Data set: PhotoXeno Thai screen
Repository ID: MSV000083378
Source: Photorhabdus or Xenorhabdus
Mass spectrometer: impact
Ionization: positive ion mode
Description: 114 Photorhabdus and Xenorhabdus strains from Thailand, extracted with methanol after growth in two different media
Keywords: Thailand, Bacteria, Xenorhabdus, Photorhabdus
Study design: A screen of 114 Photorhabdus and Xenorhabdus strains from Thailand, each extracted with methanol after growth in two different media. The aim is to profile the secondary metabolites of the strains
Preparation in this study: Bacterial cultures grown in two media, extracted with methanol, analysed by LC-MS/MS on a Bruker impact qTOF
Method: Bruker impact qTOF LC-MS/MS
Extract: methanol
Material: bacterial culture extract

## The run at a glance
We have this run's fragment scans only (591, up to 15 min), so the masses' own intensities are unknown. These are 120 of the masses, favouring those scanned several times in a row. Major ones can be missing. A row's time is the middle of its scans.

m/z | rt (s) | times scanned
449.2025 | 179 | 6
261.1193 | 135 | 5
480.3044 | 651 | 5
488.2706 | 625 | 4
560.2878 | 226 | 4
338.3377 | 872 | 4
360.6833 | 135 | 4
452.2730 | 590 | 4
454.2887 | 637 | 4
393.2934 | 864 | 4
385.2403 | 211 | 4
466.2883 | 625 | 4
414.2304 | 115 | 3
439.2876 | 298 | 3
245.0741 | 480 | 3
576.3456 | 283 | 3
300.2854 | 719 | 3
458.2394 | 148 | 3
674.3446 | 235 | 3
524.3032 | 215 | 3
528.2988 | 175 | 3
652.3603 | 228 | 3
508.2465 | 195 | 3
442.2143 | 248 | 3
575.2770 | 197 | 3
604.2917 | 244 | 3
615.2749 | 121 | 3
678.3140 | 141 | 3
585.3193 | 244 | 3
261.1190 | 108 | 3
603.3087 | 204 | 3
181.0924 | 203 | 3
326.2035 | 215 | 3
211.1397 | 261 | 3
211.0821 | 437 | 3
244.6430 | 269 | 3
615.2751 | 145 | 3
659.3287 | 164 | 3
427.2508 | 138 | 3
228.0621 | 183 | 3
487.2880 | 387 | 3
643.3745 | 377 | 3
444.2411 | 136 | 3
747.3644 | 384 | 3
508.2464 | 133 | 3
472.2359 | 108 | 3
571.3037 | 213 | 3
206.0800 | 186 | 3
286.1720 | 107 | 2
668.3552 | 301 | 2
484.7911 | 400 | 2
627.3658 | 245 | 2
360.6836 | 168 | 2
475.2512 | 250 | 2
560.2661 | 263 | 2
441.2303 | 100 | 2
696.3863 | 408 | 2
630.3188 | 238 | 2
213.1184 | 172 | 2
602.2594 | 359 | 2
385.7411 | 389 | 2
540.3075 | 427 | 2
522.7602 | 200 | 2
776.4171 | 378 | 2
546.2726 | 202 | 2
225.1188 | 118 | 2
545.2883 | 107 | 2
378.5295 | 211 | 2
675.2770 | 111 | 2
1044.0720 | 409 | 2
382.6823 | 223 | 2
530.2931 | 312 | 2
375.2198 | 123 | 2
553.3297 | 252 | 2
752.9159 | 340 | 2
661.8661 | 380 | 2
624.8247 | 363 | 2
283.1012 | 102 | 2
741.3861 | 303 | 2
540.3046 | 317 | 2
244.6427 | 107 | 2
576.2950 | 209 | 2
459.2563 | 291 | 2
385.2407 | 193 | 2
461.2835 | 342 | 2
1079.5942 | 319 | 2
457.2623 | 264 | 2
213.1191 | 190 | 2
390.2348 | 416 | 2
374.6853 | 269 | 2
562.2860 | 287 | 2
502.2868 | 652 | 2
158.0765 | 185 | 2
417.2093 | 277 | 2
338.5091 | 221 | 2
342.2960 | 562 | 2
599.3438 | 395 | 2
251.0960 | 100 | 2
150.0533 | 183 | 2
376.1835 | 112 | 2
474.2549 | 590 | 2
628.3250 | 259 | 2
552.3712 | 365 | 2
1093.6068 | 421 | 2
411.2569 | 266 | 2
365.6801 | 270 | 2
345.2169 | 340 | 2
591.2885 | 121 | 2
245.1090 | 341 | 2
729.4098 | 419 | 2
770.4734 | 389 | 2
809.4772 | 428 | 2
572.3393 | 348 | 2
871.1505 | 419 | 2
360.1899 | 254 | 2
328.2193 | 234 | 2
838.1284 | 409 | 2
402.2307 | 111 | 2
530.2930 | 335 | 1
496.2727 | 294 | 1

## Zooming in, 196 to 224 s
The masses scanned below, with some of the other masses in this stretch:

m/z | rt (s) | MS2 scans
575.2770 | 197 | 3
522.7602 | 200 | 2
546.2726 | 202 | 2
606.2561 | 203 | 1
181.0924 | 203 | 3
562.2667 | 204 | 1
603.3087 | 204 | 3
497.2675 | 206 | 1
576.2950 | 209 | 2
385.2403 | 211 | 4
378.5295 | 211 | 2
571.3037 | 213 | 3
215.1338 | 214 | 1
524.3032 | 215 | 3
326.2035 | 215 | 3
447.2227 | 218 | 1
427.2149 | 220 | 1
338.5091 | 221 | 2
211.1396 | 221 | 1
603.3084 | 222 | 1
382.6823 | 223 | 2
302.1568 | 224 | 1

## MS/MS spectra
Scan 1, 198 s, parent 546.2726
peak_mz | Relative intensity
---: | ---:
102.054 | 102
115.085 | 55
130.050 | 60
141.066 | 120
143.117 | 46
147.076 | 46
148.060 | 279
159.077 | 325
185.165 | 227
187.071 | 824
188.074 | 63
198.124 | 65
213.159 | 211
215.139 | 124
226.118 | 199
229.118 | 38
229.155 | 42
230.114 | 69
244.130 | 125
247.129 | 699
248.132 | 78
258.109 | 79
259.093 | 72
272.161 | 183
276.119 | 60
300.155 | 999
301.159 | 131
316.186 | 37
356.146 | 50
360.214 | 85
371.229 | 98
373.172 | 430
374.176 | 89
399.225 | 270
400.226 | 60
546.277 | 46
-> Likely formula C23H39N5O10 ([M+H]+, ion C23H40N5O10+).
Assigned peaks: 102.054 C4H8NO2+; 115.085 C5H11N2O+; 130.050 C5H8NO3+; 141.066 C6H9N2O2+; 143.117 C7H15N2O+; 147.076 C5H11N2O3+; 159.077 C6H11N2O3+; 185.165 C10H21N2O+; 187.071 C7H11N2O4+; 213.159 C11H21N2O2+; 215.139 C10H19N2O3+; 226.118 C10H16N3O3+; 229.155 C11H21N2O3+; 546.277 C23H40N5O10+ precursor

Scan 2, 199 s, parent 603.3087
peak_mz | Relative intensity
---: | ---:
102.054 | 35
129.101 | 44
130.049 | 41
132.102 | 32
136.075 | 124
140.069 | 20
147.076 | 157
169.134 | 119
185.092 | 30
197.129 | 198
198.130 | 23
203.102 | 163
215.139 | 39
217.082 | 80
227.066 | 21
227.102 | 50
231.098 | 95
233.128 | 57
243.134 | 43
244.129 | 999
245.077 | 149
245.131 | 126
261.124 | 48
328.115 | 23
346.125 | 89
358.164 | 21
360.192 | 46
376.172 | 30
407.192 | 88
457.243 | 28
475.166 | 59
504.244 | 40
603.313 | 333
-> [M+H]+ of C29H42N6O8; probably CC(C)C(N)C(=O)N1CCCC1C(=O)NC(Cc1ccc(O)cc1)C(=O)N1CCCC1C(=O)NC(CCC(N)=O)C(=O)O or a near isomer.
Assigned peaks: 130.049 C5H8NO3+; 136.075 C8H10NO+; 147.076 C5H11N2O3+; 169.134 C9H17N2O+; 197.129 C10H17N2O2+; 233.128 C13H17N2O2+; 504.244 C24H34N5O7+ loss of C5H9NO; 603.313 C29H43N6O8+ precursor

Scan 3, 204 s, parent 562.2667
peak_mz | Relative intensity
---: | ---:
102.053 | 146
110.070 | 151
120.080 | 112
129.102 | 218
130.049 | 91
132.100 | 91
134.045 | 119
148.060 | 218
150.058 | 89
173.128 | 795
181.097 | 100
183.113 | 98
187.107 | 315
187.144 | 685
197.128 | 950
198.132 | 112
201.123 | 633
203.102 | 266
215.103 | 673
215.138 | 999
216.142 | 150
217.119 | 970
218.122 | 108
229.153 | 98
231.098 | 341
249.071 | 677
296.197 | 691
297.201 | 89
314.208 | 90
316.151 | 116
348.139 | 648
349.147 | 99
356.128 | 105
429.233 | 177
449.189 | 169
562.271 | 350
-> Likely formula C23H39N5O11 ([M+H]+, ion C23H40N5O11+). This scan alone may not settle the call.
Assigned peaks: 102.053 C4H8NO2+; 110.070 C5H8N3+; 130.049 C5H8NO3+; 132.100 C6H14NO2+; 173.128 C8H17N2O2+; 181.097 C9H13N2O2+; 183.113 C9H15N2O2+; 187.107 C8H15N2O3+; 187.144 C9H19N2O2+; 197.128 C10H17N2O2+; 201.123 C9H17N2O3+; 203.102 C8H15N2O4+; 215.138 C10H19N2O3+; 229.153 C11H21N2O3+; 316.151 C13H22N3O6+; 348.139 C13H22N3O8+; 562.271 C23H40N5O11+ precursor

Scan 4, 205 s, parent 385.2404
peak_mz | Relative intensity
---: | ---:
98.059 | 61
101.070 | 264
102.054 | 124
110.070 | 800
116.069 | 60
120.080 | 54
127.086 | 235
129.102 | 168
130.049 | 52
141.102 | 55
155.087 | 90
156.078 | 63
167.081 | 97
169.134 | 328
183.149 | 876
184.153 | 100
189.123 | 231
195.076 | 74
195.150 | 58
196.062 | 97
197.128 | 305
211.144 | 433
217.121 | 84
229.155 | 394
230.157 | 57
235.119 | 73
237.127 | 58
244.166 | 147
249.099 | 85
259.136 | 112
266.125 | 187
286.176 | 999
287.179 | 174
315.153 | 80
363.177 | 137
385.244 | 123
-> Likely formula C18H32N4O5 ([M+H]+, ion C18H33N4O5+). Likely class: Polypeptides.
Assigned peaks: 98.059 C5H8NO+; 101.070 C4H9N2O+; 102.054 C4H8NO2+; 110.070 C5H8N3+; 116.069 C5H10NO2+; 127.086 C6H11N2O+; 130.049 C5H8NO3+; 141.102 C7H13N2O+; 156.078 C11H10N+; 167.081 C8H11N2O2+; 169.134 C9H17N2O+; 189.123 C8H17N2O3+; 195.076 C9H11N2O3+; 195.150 C11H19N2O+; 197.128 C10H17N2O2+; 211.144 C11H19N2O2+; 259.136 C10H19N4O4+; 286.176 C13H24N3O4+ loss of C5H9NO; 385.244 C18H33N4O5+ precursor

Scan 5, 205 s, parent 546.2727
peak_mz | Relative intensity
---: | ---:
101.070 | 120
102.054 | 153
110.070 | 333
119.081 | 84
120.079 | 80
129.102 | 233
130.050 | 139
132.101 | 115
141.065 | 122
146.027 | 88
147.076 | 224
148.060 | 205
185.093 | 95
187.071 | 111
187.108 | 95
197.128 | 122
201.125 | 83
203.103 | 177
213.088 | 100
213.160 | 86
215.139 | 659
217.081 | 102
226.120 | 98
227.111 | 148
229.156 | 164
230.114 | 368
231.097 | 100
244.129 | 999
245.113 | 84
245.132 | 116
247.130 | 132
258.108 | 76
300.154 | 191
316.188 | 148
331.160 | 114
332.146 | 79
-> Likely formula C23H39N5O10 ([M+H]+, ion C23H40N5O10+). This scan alone may not settle the call.
Assigned peaks: 101.070 C4H9N2O+; 102.054 C4H8NO2+; 110.070 C5H8N3+; 119.081 C4H11N2O2+; 130.050 C5H8NO3+; 132.101 C6H14NO2+; 141.065 C6H9N2O2+; 147.076 C5H11N2O3+; 185.093 C8H13N2O3+; 187.071 C7H11N2O4+; 187.108 C8H15N2O3+; 197.128 C10H17N2O2+; 203.103 C8H15N2O4+; 213.160 C11H21N2O2+; 215.139 C10H19N2O3+; 217.081 C8H13N2O5+; 231.097 C9H15N2O5+; 258.108 C10H16N3O5+; 300.154 C13H22N3O5+; 332.146 C13H22N3O7+

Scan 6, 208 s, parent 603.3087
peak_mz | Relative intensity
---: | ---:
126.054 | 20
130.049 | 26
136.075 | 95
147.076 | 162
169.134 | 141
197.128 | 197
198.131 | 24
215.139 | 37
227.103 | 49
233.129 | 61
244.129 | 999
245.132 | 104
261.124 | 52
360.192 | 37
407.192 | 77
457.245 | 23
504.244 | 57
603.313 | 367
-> [M+H]+ of C29H42N6O8; probably CC(C)C(N)C(=O)N1CCCC1C(=O)NC(Cc1ccc(O)cc1)C(=O)N1CCCC1C(=O)NC(CCC(N)=O)C(=O)O or a near isomer. Likely class: Polypeptides.
Assigned peaks: 136.075 C8H10NO+; 147.076 C5H11N2O3+; 169.134 C9H17N2O+; 197.128 C10H17N2O2+; 504.244 C24H34N5O7+ loss of C5H9NO; 603.313 C29H43N6O8+ precursor

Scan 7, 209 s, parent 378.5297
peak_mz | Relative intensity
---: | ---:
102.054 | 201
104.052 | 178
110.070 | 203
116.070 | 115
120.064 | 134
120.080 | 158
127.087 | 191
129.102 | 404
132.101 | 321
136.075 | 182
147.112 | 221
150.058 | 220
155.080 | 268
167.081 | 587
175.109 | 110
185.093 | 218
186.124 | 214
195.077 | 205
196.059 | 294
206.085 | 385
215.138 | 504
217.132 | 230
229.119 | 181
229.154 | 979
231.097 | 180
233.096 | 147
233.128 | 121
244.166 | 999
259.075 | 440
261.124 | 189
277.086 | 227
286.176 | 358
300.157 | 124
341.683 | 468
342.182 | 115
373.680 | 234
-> Fragments with one fitting formula: 120.064 C4H10NO3+, 116.070 C5H10NO2+, 102.054 C4H8NO2+.

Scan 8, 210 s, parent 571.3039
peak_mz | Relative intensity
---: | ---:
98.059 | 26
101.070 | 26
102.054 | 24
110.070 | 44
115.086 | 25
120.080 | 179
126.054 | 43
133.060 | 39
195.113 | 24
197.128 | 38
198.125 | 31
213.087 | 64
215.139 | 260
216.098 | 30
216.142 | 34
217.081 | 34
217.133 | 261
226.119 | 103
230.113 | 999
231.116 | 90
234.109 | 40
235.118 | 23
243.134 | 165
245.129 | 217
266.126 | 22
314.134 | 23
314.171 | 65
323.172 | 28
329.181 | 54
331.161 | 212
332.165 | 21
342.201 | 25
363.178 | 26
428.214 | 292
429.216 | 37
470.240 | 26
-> Tentatively CCC(C)C(NC(=O)C(N)CCC(=O)O)C(=O)NC(C(=O)N1CCCC1C(=O)NC(CC(N)=O)C(=O)O)C(C)C or a related isomer (C25H42N6O9, [M+H]+).
Assigned peaks: 110.070 C5H8N3+; 126.054 C6H8NO2+; 215.139 C10H19N2O3+; 217.133 C13H17N2O+
Candidates for C25H42N6O9 [M+H]+, with the chance of each: CCC(C)C(NC(=O)C(N)CCC(=O)O)C(=O)NC(C(=O)N1CCCC1C(=O)NC(CC(N)=O)C(=O)O)C(C)C (0.13); none of these (0.87)

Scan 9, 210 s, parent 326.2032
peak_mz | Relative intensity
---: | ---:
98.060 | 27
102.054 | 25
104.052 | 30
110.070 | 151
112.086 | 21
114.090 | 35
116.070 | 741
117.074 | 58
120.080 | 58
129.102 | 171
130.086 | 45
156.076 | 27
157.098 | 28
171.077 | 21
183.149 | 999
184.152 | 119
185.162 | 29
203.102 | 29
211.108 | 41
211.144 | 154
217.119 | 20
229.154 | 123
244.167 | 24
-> Likely formula C16H27N3O4 ([M+H]+, ion C16H28N3O4+).
Assigned peaks: 110.070 C5H8N3+; 116.070 C5H10NO2+; 130.086 C6H12NO2+; 211.108 C10H15N2O3+; 211.144 C11H19N2O2+; 229.154 C11H21N2O3+ loss of C5H7NO
Candidates for C16H27N3O4 [M+H]+, with the chance of each: Pro-Ile-Pro, CCC(C)C(NC(=O)C1CCCN1)C(=O)N1CCCC1C(=O)O (0.21); Pro-Leu-Pro, CC(C)CC(NC(=O)C1CCCN1)C(=O)N1CCCC1C(=O)O (0.11); Ile-Pro-Pro, CCC(C)C(N)C(=O)N1CCCC1C(=O)N1CCCC1C(=O)O (0.07); none of these (0.61)

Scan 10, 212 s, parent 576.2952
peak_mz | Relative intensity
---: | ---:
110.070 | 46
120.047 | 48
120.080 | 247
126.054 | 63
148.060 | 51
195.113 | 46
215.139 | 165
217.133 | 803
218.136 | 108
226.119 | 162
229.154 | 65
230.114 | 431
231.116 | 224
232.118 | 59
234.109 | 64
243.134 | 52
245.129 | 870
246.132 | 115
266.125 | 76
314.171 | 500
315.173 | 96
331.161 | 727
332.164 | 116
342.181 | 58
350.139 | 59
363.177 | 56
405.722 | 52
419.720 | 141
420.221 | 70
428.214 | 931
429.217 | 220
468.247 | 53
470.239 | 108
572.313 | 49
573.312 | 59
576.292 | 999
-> Best ion formula, uncertain: C28H42N5O8+. This scan alone may not settle the call.
Assigned peaks: 110.070 C5H8N3+; 126.054 C6H8NO2+; 215.139 C10H19N2O3+; 217.133 C13H17N2O+; 229.154 C11H21N2O3+; 231.116 C18H15+; 470.239 C24H32N5O5+

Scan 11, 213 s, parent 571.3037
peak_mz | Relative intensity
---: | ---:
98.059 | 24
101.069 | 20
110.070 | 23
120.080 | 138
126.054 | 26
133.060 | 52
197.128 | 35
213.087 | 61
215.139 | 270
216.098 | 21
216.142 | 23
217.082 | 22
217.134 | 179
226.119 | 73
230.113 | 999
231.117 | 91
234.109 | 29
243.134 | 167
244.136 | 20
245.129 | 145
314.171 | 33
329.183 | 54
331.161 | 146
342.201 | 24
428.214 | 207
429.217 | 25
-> Tentatively CCC(C)C(NC(=O)C(N)CCC(=O)O)C(=O)NC(C(=O)N1CCCC1C(=O)NC(CC(N)=O)C(=O)O)C(C)C or a related isomer (C25H42N6O9, [M+H]+).
Assigned peaks: 133.060 C4H9N2O3+; 215.139 C10H19N2O3+; 217.134 C13H17N2O+
Candidates for C25H42N6O9 [M+H]+, with the chance of each: CCC(C)C(NC(=O)C(N)CCC(=O)O)C(=O)NC(C(=O)N1CCCC1C(=O)NC(CC(N)=O)C(=O)O)C(C)C (0.13); none of these (0.87)

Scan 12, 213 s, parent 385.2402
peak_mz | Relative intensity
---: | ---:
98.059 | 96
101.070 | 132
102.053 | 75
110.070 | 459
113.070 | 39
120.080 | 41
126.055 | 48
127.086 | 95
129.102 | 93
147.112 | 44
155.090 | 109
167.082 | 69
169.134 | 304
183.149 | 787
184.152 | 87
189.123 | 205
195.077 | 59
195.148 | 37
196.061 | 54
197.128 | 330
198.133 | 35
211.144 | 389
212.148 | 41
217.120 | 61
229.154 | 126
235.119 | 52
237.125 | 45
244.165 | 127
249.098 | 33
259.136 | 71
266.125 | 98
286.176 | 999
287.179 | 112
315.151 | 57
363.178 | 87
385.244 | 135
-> Likely formula C18H32N4O5 ([M+H]+, ion C18H33N4O5+). Likely class: Polypeptides.
Assigned peaks: 98.059 C5H8NO+; 101.070 C4H9N2O+; 102.053 C4H8NO2+; 110.070 C5H8N3+; 126.055 C6H8NO2+; 127.086 C6H11N2O+; 147.112 C6H15N2O2+; 155.090 C6H11N4O+; 167.082 C8H11N2O2+; 169.134 C9H17N2O+; 189.123 C8H17N2O3+; 196.061 C9H10NO4+; 197.128 C10H17N2O2+; 211.144 C11H19N2O2+; 229.154 C11H21N2O3+; 259.136 C10H19N4O4+; 286.176 C13H24N3O4+ loss of C5H9NO; 385.244 C18H33N4O5+ precursor

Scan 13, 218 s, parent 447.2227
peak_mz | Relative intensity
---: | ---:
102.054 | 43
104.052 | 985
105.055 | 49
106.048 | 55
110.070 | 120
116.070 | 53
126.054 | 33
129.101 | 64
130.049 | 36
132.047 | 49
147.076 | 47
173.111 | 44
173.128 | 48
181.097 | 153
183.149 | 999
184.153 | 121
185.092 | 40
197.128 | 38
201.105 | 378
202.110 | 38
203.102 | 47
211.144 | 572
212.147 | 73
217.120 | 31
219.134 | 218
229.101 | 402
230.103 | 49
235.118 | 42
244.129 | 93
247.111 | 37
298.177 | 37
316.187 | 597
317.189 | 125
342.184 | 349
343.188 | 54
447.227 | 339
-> Likely formula C19H34N4O6S ([M+H]+, ion C19H35N4O6S+).
Assigned peaks: 102.054 C4H8NO2+; 104.052 C4H10NS+; 110.070 C5H8N3+; 116.070 C5H10NO2+; 132.047 C5H10NOS+; 147.076 C5H11N2O3+; 173.111 C8H17N2S+; 173.128 C8H17N2O2+; 181.097 C9H13N2O2+; 185.092 C8H13N2O3+; 201.105 C9H17N2OS+; 203.102 C8H15N2O4+; 211.144 C11H19N2O2+; 219.134 C9H19N2O4+; 316.187 C14H26N3O5+; 342.184 C16H28N3O3S+; 447.227 C19H35N4O6S+ precursor
Candidates for C19H34N4O6S [M+H]+, with the chance of each: CSCCC(N)C(=O)N1CCCC1C(=O)NC(CC(C)C)C(=O)NC(CO)C(=O)O (in silico) (0.06); CCC(C)C(NC(=O)C1CCCN1C(=O)C(N)CCSC)C(=O)NC(CO)C(=O)O (in silico) (0.05); none of these (0.89)

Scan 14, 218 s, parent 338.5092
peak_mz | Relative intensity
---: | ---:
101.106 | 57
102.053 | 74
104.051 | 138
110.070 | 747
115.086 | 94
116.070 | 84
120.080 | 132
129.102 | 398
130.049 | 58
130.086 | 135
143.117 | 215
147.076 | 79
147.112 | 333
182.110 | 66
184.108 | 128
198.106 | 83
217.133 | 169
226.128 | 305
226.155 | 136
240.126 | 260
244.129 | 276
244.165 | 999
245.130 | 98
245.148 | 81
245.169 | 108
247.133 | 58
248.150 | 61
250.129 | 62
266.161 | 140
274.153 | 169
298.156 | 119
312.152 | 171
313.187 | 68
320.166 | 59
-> Fragments with one fitting formula: 116.070 C5H10NO2+, 115.086 C5H11N2O+, 102.053 C4H8NO2+, 101.106 C5H13N2+.

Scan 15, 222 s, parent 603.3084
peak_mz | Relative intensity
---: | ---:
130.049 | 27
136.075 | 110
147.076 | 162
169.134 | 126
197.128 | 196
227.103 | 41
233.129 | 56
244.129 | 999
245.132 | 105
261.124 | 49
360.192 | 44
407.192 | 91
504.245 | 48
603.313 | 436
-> [M+H]+ of C29H42N6O8; probably CC(C)C(N)C(=O)N1CCCC1C(=O)NC(Cc1ccc(O)cc1)C(=O)N1CCCC1C(=O)NC(CCC(N)=O)C(=O)O or a near isomer. Likely class: Polypeptides.
Assigned peaks: 136.075 C8H10NO+; 147.076 C5H11N2O3+; 169.134 C9H17N2O+; 197.128 C10H17N2O2+; 504.245 C24H34N5O7+ loss of C5H9NO; 603.313 C29H43N6O8+ precursor

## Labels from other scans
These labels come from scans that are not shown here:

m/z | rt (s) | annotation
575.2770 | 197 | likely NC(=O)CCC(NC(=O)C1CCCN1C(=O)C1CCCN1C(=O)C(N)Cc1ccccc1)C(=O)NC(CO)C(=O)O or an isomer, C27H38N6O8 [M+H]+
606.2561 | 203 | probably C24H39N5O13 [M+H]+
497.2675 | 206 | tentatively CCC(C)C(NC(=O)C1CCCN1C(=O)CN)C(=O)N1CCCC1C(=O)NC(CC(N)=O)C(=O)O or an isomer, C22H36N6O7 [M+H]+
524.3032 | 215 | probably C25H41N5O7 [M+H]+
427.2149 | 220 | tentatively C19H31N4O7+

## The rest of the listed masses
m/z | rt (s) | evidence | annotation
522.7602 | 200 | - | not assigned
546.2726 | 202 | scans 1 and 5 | probably C23H39N5O10 [M+H]+
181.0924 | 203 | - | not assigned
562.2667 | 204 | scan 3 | probably C23H39N5O11 [M+H]+
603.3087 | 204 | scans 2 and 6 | likely CC(C)C(N)C(=O)N1CCCC1C(=O)NC(Cc1ccc(O)cc1)C(=O)N1CCCC1C(=O)NC(CCC(N)=O)C(=O)O or an isomer, C29H42N6O8 [M+H]+
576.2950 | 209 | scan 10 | tentatively C28H42N5O8+
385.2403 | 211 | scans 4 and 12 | probably C18H32N4O5 [M+H]+
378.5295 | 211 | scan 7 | not assigned
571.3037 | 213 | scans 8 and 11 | tentatively CCC(C)C(NC(=O)C(N)CCC(=O)O)C(=O)NC(C(=O)N1CCCC1C(=O)NC(CC(N)=O)C(=O)O)C(C)C or an isomer, C25H42N6O9 [M+H]+
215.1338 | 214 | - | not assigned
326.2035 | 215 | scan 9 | probably C16H27N3O4 [M+H]+
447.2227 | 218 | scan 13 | probably C19H34N4O6S [M+H]+
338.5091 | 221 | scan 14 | not assigned
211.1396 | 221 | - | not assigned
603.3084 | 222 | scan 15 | likely CC(C)C(N)C(=O)N1CCCC1C(=O)NC(Cc1ccc(O)cc1)C(=O)N1CCCC1C(=O)NC(CCC(N)=O)C(=O)O or an isomer, C29H42N6O8 [M+H]+
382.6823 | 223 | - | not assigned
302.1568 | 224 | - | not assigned